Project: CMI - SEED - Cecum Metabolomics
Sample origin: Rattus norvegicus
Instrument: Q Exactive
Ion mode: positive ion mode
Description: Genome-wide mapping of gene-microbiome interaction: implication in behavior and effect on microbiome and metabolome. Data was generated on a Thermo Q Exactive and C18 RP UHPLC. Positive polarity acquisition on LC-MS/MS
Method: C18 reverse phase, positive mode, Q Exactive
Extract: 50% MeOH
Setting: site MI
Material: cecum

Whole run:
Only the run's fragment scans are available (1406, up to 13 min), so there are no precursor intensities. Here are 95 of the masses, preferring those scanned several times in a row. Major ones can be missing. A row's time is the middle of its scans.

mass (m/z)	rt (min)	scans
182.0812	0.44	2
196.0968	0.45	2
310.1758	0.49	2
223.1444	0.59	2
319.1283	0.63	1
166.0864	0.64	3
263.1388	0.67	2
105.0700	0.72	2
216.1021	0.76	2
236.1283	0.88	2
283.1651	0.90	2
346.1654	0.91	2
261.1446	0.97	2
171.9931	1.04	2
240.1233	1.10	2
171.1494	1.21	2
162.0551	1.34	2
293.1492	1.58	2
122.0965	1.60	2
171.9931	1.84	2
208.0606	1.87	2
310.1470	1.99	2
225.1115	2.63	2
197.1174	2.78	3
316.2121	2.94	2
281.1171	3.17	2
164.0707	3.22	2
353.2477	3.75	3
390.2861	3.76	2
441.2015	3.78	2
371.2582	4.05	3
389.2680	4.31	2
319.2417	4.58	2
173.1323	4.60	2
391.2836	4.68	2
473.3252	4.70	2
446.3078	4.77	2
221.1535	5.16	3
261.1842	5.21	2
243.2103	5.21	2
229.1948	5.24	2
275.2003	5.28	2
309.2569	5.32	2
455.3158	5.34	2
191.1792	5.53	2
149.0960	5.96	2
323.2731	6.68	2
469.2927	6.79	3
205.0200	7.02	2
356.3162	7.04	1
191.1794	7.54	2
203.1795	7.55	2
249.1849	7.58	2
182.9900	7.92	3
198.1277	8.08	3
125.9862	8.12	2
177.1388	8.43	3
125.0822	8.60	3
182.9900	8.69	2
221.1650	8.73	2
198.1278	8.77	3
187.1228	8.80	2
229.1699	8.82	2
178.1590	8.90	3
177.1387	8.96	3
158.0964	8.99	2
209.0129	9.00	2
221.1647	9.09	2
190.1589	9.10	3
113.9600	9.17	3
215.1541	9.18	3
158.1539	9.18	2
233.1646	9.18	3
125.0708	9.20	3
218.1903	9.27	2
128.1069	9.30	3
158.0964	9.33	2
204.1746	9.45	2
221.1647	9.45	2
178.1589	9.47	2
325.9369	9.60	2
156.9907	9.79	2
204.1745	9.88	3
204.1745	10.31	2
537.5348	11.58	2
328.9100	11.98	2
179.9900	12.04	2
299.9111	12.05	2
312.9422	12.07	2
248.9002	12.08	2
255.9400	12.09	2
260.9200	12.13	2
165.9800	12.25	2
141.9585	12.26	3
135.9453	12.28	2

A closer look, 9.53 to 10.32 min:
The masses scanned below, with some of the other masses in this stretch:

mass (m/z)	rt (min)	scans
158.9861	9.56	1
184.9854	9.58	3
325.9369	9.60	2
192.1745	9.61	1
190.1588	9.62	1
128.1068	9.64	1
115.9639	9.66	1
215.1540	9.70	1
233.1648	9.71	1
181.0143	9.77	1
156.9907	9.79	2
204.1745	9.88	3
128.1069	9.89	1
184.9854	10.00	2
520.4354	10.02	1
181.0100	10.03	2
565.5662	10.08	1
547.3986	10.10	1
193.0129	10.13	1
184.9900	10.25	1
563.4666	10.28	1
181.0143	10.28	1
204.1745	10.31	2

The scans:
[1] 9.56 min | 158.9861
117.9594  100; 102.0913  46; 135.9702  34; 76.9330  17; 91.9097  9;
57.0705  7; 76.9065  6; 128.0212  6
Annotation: Likely inorganic or metal-containing ion.

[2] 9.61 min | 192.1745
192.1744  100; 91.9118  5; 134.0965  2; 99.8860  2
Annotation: Ion formula probably C13H22N+. A better scan would help confirm this.

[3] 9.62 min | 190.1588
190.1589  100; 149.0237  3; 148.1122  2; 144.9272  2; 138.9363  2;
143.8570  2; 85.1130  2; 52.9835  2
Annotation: Ion formula C13H20N+; adduct and structure open. A better scan would help confirm this.

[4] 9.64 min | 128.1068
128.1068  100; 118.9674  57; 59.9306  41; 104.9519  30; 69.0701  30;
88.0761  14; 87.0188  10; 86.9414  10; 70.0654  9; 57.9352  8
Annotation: Ion formula probably C7H14NO+.

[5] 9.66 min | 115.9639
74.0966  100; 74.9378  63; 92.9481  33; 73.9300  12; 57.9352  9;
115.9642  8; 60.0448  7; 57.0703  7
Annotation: Likely inorganic or metal-containing ion.

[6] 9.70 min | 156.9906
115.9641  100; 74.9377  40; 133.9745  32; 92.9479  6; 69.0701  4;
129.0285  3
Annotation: Likely inorganic or metal-containing ion.

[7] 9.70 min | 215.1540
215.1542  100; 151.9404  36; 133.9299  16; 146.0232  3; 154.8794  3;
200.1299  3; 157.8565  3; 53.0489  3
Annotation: Likely inorganic or metal-containing ion. A better scan would help confirm this.

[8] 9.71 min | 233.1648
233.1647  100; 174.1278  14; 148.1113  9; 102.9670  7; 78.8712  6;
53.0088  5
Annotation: Likely formula C14H20N2O ([M+H]+, ion C14H21N2O+).
Annotated peaks:
  148.1113: C10H14N+ loss of C4H7NO
  174.1278: C12H16N+ loss of C2H5NO
  233.1647: precursor

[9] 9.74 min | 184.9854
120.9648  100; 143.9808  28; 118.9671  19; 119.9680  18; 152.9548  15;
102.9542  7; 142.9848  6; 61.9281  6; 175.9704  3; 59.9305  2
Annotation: Likely inorganic or metal-containing ion.

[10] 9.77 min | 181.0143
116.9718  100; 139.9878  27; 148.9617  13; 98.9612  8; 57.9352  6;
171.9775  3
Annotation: Likely inorganic or metal-containing ion.

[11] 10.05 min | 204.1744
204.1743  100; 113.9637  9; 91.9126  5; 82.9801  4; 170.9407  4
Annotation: Ion formula C14H22N+; adduct and structure open. A better scan would help confirm this.

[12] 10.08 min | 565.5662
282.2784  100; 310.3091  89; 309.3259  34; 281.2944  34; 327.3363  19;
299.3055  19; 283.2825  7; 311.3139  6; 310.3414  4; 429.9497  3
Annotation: [M+H]+ of C36H72N2O2; probably N-[2-(hexadecanoylamino)ethyl]octadecanamide, CCCCCCCCCCCCCCCCCC(=O)NCCNC(=O)CCCCCCCCCCCCCCC or a near isomer. Likely class: Fatty Acyls.
Annotated peaks:
  281.2944: C18H37N2+
  282.2784: C18H36NO+
  299.3055: C18H39N2O+
  309.3259: C20H41N2+
  310.3091: C20H40NO+
  327.3363: C20H43N2O+

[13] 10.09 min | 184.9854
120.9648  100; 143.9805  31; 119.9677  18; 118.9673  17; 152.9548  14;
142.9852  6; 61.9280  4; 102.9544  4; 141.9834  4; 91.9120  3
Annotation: Likely inorganic or metal-containing ion.

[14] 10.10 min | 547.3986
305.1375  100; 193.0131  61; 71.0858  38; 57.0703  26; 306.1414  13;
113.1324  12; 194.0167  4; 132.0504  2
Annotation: Likely formula C33H54O6 ([M+H]+, ion C33H55O6+). Likely class: Benzene and substituted derivatives.
Annotated peaks:
  57.0703: C4H9+
  71.0858: C5H11+
  113.1324: C8H17+
  193.0131: C9H5O5+
  305.1375: C17H21O5+

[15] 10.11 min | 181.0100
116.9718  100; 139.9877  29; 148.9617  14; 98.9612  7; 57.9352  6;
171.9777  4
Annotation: Likely inorganic or metal-containing ion.

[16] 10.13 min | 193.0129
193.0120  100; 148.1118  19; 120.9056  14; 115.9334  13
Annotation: Ion formula C9H5O5+; adduct and structure open. A better scan would help confirm this.

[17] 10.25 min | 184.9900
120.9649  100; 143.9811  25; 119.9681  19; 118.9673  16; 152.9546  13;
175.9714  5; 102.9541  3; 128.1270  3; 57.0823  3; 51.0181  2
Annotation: Likely inorganic or metal-containing ion.

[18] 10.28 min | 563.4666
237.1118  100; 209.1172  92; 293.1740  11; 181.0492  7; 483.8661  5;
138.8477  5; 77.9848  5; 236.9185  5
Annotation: Likely formula C35H62O5 ([M+H]+, ion C35H63O5+).
Annotated peaks:
  181.0492: C9H9O4+
  209.1172: C12H17O3+
  237.1118: C13H17O4+
  293.1740: C17H25O4+

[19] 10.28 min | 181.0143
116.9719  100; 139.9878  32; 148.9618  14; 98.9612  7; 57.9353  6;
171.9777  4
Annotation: Likely inorganic or metal-containing ion.

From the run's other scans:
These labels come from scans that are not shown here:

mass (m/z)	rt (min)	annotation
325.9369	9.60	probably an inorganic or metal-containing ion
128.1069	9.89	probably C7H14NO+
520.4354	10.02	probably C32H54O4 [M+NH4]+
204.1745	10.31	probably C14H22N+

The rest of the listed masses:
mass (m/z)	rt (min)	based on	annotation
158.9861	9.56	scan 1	probably an inorganic or metal-containing ion
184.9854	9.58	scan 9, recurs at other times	probably an inorganic or metal-containing ion (perhaps background, or a peak's tail)
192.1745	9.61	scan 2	tentatively C13H22N+
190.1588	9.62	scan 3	probably C13H20N+
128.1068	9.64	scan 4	tentatively C7H14NO+
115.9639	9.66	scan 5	probably an inorganic or metal-containing ion
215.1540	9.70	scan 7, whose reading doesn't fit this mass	unlabelled
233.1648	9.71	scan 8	probably C14H20N2O [M+H]+
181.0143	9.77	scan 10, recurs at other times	probably an inorganic or metal-containing ion (perhaps background, or a peak's tail)
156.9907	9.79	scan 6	probably an inorganic or metal-containing ion
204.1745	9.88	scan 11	probably C14H22N+
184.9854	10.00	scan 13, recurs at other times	probably an inorganic or metal-containing ion (perhaps background, or a peak's tail)
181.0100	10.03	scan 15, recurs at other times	probably an inorganic or metal-containing ion (perhaps background, or a peak's tail)
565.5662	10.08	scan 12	likely N-[2-(hexadecanoylamino)ethyl]octadecanamide or an isomer, C36H72N2O2 [M+H]+, usually a lab contaminant
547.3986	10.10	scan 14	probably C33H54O6 [M+H]+
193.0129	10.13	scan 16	probably C9H5O5+
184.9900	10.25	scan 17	probably an inorganic or metal-containing ion
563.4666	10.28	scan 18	probably C35H62O5 [M+H]+
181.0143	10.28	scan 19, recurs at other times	probably an inorganic or metal-containing ion (perhaps background, or a peak's tail)